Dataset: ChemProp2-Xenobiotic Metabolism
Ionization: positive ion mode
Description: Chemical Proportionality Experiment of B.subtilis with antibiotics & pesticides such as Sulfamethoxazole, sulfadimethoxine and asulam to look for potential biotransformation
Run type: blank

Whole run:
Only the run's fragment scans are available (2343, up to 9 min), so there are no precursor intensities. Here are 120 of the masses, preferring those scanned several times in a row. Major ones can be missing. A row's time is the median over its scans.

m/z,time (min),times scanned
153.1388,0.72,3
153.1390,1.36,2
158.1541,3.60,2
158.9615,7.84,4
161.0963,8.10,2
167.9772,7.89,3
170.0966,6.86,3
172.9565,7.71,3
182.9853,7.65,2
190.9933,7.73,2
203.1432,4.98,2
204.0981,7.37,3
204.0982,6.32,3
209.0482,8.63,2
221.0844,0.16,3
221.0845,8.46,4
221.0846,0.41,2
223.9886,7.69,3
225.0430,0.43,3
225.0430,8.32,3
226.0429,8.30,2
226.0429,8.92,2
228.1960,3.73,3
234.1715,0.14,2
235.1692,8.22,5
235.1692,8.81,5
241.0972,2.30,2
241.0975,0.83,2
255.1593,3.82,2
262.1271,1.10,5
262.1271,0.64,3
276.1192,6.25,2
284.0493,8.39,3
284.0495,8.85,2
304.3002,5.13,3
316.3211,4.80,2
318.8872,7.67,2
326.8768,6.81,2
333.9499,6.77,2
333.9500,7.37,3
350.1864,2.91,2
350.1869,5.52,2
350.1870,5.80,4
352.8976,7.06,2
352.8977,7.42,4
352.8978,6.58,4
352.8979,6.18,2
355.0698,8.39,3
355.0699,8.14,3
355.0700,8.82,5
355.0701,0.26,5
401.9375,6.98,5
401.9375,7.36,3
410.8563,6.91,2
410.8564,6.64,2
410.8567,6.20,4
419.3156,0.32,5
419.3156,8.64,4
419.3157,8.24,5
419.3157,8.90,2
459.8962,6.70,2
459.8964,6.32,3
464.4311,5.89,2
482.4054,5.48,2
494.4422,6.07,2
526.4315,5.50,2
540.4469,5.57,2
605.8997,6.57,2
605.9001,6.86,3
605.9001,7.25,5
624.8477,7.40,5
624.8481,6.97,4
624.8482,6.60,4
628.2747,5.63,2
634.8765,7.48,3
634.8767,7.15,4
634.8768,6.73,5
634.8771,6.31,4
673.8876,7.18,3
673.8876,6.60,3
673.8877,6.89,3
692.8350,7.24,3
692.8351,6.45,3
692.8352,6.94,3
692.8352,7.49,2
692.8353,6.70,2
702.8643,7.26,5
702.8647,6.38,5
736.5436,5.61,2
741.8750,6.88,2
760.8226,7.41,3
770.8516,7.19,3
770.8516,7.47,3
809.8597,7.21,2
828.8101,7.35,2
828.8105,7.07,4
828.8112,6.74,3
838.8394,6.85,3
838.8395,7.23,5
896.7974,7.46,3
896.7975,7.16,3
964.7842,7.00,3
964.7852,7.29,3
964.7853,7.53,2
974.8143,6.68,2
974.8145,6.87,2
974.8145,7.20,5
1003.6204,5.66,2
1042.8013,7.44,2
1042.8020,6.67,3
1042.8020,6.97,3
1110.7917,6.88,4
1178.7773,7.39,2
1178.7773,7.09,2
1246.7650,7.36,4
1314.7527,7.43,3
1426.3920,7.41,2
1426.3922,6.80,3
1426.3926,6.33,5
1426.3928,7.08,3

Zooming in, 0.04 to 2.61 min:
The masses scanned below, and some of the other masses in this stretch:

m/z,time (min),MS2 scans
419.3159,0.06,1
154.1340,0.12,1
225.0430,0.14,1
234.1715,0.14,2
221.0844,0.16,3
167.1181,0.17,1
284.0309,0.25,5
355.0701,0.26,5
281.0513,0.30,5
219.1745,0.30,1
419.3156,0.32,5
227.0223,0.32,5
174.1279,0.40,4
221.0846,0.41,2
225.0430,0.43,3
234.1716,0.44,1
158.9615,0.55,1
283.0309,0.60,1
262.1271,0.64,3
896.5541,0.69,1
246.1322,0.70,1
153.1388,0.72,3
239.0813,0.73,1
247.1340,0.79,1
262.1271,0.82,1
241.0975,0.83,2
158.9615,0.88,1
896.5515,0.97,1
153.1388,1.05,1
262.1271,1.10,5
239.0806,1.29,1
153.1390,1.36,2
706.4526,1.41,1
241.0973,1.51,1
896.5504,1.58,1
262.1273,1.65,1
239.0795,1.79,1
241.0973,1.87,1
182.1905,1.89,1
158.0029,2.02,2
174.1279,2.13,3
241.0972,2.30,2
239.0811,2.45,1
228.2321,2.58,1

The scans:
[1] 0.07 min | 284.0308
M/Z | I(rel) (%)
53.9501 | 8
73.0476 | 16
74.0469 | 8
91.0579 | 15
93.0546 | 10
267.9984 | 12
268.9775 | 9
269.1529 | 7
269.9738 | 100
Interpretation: Reads as inorganic or metal-containing ion. A better scan would help confirm this. Estimated probability 0.66.

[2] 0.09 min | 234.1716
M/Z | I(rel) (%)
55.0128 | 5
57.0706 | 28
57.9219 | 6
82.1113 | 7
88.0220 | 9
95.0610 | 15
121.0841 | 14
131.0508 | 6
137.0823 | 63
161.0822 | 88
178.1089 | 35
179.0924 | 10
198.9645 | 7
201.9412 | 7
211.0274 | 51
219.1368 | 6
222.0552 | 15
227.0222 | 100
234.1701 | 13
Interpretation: Best ion formula, uncertain: C12H20N5+. This spectrum alone may not be enough to confirm it. Estimated probability 0.80.
Peak formulas, by exact mass:
234.1701 C12H20N5+ precursor
178.1089 C8H12N5+ loss of C4H8
161.0822 C8H9N4+ loss of C4H11N
137.0823 C6H9N4+ loss of C6H11N
95.0610 C5H7N2+ loss of C7H13N3
57.0706 C4H9+ loss of C8H11N5

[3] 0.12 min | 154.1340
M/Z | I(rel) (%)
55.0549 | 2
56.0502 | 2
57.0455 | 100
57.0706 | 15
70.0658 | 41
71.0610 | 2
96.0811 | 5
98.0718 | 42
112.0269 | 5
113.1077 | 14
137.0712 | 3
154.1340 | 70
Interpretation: Ion C8H16N3+, likely [M+H]+ of C8H15N3; structure open. Estimated probability 0.88.
Peak formulas, by exact mass:
154.1340 C8H16N3+ precursor
113.1077 C6H13N2+ loss of C2H3N
98.0718 C4H8N3+ loss of C4H8
96.0811 C6H10N+ loss of C2H6N2
70.0658 C4H8N+ loss of C4H8N2
57.0706 C4H9+ loss of C4H7N3
57.0455 C2H5N2+ loss of C6H11N

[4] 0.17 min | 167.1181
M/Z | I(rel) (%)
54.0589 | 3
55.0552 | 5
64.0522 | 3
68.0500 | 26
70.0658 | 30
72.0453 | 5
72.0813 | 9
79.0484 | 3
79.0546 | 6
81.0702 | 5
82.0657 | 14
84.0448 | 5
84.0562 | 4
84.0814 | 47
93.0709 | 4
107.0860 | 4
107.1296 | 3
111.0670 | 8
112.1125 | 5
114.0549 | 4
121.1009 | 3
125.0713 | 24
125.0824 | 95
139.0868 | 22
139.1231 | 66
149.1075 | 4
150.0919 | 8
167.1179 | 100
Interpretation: Composition C9H15N2O+; not identified further. Estimated probability 0.99.
Peak formulas, by exact mass:
167.1179 C9H15N2O+ precursor
150.0919 C9H12NO+ loss of NH3
149.1075 C9H13N2+ loss of H2O
139.1231 C8H15N2+ loss of CO
139.0868 C7H11N2O+ loss of C2H4
125.0713 C6H9N2O+ loss of C3H6
112.1125 C7H14N+ loss of C2HNO
107.0860 C8H11+ loss of CH4N2O
93.0709 C7H9+ loss of C2H6N2O
84.0814 C5H10N+ loss of C4H5NO
84.0448 C4H6NO+ loss of C5H9N
82.0657 C5H8N+ loss of C4H7NO
81.0702 C6H9+ loss of C3H6N2O
79.0546 C6H7+ loss of C3H8N2O
72.0813 C4H10N+ loss of C5H5NO
72.0453 C3H6NO+ loss of C6H9N
70.0658 C4H8N+ loss of C5H7NO
68.0500 C4H6N+ loss of C5H9NO
55.0552 C4H7+ loss of C5H8N2O

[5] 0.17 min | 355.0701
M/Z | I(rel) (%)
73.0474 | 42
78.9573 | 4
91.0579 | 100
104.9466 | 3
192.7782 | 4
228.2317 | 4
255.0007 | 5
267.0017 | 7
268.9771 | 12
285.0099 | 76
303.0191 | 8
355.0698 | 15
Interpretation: Reads as siloxane background ion. Estimated probability 0.95.

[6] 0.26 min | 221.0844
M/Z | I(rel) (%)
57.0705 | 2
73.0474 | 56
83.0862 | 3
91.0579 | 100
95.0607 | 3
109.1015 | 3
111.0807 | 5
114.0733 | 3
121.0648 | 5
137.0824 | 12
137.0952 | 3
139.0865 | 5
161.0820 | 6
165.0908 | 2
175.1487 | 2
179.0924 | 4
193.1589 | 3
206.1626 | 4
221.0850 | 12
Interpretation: Reads as metal adduct ion. Estimated probability 0.97.

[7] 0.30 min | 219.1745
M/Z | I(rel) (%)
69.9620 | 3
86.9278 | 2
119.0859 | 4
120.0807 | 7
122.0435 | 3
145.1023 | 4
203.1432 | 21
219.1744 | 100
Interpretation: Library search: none. No formula scored well. Small ions: 119.0859 C9H11+.

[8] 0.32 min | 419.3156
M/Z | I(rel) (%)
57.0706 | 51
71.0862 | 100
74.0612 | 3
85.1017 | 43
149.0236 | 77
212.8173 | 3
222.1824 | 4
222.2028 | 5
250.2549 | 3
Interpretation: Ion C26H43O4+, likely [M+H]+ of C26H42O4; structure open. Estimated probability 0.97. Class: Benzene and substituted derivatives.
Peak formulas, by exact mass:
149.0236 C8H5O3+
85.1017 C6H13+
71.0862 C5H11+
57.0706 C4H9+

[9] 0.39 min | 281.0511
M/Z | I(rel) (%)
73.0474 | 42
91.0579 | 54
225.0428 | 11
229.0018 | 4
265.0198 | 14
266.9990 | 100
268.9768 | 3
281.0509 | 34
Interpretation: Reads as siloxane background ion. Estimated probability 0.95.

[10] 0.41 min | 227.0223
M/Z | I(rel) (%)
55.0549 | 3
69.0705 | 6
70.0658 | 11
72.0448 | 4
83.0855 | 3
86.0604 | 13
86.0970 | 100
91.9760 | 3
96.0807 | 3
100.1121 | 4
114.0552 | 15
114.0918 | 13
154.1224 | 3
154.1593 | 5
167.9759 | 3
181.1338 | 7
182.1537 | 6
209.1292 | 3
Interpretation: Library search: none. No formula scored well. Small ions: 69.0705 C5H9+.

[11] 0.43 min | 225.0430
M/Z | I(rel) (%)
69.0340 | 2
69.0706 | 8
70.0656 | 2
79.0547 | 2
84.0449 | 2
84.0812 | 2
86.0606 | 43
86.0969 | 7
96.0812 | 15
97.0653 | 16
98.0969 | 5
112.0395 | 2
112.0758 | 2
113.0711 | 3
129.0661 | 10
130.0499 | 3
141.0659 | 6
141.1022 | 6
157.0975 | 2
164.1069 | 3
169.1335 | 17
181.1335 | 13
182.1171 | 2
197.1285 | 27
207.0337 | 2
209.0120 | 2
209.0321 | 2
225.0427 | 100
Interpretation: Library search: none. No formula scored well. Small ions: 113.0711 C5H9N2O+, 97.0653 C6H9O+, 86.0606 C4H8NO+, 70.0656 C4H8N+.

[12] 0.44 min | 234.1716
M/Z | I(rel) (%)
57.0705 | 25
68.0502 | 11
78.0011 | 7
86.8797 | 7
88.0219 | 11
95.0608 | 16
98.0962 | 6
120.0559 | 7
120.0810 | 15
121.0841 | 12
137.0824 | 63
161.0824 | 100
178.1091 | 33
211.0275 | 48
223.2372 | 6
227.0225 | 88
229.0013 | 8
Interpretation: Ion C12H20N5+, likely [M+H]+ of C12H19N5; structure open. Estimated probability 0.73.
Peak formulas, by exact mass:
178.1091 C8H12N5+ loss of C4H8
161.0824 C8H9N4+ loss of C4H11N
137.0824 C6H9N4+ loss of C6H11N
120.0810 C8H10N+ loss of C4H10N4
120.0559 C6H6N3+ loss of C6H14N2
98.0962 C6H12N+ loss of C6H8N4
95.0608 C5H7N2+ loss of C7H13N3
68.0502 C4H6N+ loss of C8H14N4
57.0705 C4H9+ loss of C8H11N5

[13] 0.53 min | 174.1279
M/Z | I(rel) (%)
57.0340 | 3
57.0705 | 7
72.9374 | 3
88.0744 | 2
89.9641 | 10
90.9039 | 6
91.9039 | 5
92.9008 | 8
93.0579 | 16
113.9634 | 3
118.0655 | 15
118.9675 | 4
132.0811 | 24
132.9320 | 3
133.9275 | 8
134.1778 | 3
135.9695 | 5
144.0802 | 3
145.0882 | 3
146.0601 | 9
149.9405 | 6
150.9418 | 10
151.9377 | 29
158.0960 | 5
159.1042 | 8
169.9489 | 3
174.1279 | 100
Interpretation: Composition C12H16N+; not identified further.

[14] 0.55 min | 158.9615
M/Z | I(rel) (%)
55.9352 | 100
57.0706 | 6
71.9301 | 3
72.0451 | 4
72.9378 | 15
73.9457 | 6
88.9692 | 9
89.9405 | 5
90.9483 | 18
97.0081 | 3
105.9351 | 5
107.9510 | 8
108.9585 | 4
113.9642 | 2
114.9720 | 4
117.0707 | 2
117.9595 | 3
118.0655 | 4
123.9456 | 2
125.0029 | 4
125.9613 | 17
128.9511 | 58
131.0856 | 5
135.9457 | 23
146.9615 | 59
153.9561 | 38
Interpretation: Reads as salt cluster ion. Estimated probability 0.80.

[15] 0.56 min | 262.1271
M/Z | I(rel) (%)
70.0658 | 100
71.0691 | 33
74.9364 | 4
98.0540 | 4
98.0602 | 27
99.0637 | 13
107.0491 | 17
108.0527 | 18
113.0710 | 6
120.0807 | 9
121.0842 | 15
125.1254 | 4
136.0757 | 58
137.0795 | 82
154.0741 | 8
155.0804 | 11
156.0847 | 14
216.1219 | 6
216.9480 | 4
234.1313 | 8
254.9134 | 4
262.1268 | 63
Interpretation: Likely cyclo(tyrosyl-prolyl), O=C1NC(Cc2ccc(O)cc2)C(=O)N2CCCC12 or a close isomer (C14H16N2O3, [M+H]+). Estimated probability 0.89. Class: Carboxylic acids and derivatives. What was isolated is the M+1 isotope of that ion.

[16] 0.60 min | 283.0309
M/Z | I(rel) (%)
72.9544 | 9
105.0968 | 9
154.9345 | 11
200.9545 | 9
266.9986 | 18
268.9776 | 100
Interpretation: Reads as inorganic or metal-containing ion. A better scan would help confirm this. Estimated probability 0.78.

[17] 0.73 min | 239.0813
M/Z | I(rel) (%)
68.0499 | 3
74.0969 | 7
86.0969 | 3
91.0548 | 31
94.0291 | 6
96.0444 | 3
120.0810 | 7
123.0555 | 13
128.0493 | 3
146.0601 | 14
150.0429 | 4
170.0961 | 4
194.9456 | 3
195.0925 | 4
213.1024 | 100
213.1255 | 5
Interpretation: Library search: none. No formula scored well. Small ions: 146.0601 C9H8NO+, 123.0555 C6H7N2O+, 120.0810 C8H10N+, 94.0291 C5H4NO+, 91.0548 C7H7+, 74.0969 C4H12N+.

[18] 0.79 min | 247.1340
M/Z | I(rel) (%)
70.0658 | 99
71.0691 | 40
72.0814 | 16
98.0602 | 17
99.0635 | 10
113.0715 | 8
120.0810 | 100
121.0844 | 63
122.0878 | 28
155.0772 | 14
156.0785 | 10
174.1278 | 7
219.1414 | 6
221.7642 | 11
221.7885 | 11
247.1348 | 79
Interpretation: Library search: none. No formula scored well. Small ions: 113.0715 C5H9N2O+, 98.0602 C5H8NO+, 72.0814 C4H10N+.

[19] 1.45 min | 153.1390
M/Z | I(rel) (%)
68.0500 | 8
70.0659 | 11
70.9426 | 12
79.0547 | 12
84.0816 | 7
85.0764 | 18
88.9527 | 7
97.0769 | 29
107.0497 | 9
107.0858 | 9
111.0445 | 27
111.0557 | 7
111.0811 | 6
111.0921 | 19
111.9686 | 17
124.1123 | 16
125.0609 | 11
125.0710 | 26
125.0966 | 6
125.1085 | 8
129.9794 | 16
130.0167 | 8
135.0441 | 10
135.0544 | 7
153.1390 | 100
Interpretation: Best ion formula, uncertain: C9H17N2+.

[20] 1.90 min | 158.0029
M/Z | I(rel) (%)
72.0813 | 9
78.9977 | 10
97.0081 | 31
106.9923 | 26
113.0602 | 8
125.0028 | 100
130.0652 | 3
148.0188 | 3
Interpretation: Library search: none. No formula scored well.

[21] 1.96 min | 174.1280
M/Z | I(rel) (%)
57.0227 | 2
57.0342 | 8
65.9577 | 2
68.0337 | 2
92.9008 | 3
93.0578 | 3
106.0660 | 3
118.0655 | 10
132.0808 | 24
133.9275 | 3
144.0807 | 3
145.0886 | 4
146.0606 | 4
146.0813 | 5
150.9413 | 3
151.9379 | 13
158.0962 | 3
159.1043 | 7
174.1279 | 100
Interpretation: Likely 2,2,4-Trimethyl-1,2-dihydroquinoline, CC1=CC(C)(C)Nc2ccccc21 or a close isomer (C12H15N, [M+H]+). Estimated probability 0.72.
Peak formulas, by exact mass:
174.1279 C12H16N+ precursor
159.1043 C11H13N+•
158.0962 C11H12N+ loss of CH4
145.0886 C10H11N+•
144.0807 C10H10N+ loss of C2H6
132.0808 C9H10N+ loss of C3H6
118.0655 C8H8N+ loss of C4H8
106.0660 C7H8N+ loss of C5H8
93.0578 C6H7N+•
Chance of each structure for C12H15N [M+H]+:
2,2,4-Trimethyl-1,2-dihydroquinoline, CC1=CC(C)(C)Nc2ccccc21 37%
not listed 63%

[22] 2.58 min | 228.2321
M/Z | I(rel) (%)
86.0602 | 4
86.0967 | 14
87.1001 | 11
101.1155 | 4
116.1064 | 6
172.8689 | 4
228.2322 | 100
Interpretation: Best ion formula, uncertain: C14H30NO+. This spectrum alone may not be enough to confirm it. Estimated probability 0.77.
Peak formulas, by exact mass:
228.2322 C14H30NO+ precursor
116.1064 C6H14NO+ loss of C8H16
86.0967 C5H12N+ loss of C9H18O
86.0602 C4H8NO+ loss of C10H22

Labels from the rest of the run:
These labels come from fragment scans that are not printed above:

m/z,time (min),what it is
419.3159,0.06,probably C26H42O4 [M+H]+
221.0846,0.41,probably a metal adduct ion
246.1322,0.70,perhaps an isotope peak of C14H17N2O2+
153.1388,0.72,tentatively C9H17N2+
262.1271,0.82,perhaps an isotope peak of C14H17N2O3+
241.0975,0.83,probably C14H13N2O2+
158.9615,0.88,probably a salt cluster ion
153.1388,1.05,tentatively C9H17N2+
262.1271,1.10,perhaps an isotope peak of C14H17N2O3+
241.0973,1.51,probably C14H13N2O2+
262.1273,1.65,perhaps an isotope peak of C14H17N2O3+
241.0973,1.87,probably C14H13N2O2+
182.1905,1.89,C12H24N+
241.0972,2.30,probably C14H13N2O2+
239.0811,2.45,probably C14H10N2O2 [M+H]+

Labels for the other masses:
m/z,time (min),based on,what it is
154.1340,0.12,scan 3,probably C8H15N3 [M+H]+
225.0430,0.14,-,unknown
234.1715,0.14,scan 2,tentatively C12H20N5+
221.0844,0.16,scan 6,probably a metal adduct ion
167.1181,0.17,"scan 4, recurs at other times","C9H15N2O+ (perhaps background, or a peak's tail)"
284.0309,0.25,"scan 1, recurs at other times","probably an inorganic or metal-containing ion (perhaps background, or a peak's tail)"
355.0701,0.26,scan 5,probably a siloxane background ion
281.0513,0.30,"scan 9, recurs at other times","probably a siloxane background ion (perhaps background, or a peak's tail)"
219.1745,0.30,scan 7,unknown
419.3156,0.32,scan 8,probably C26H42O4 [M+H]+
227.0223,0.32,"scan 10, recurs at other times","unknown (perhaps background, or a peak's tail)"
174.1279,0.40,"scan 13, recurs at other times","probably C12H16N+ (perhaps background, or a peak's tail)"
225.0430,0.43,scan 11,unknown
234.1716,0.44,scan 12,probably C12H19N5 [M+H]+
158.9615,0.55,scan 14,probably a salt cluster ion
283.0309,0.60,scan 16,probably an inorganic or metal-containing ion
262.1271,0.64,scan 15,perhaps an isotope peak of C14H17N2O3+
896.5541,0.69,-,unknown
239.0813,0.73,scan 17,unknown
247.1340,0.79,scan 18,unknown
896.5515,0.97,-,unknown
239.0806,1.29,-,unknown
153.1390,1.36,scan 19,tentatively C9H17N2+
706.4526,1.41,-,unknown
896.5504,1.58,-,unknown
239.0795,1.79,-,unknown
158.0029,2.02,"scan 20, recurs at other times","unknown (perhaps background, or a peak's tail)"
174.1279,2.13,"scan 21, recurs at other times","likely 2,2,4-Trimethyl-1,2-dihydroquinoline or an isomer, C12H15N [M+H]+, usually a lab contaminant (perhaps background, or a peak's tail)"
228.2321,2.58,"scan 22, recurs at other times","tentatively C14H30NO+ (perhaps background, or a peak's tail)"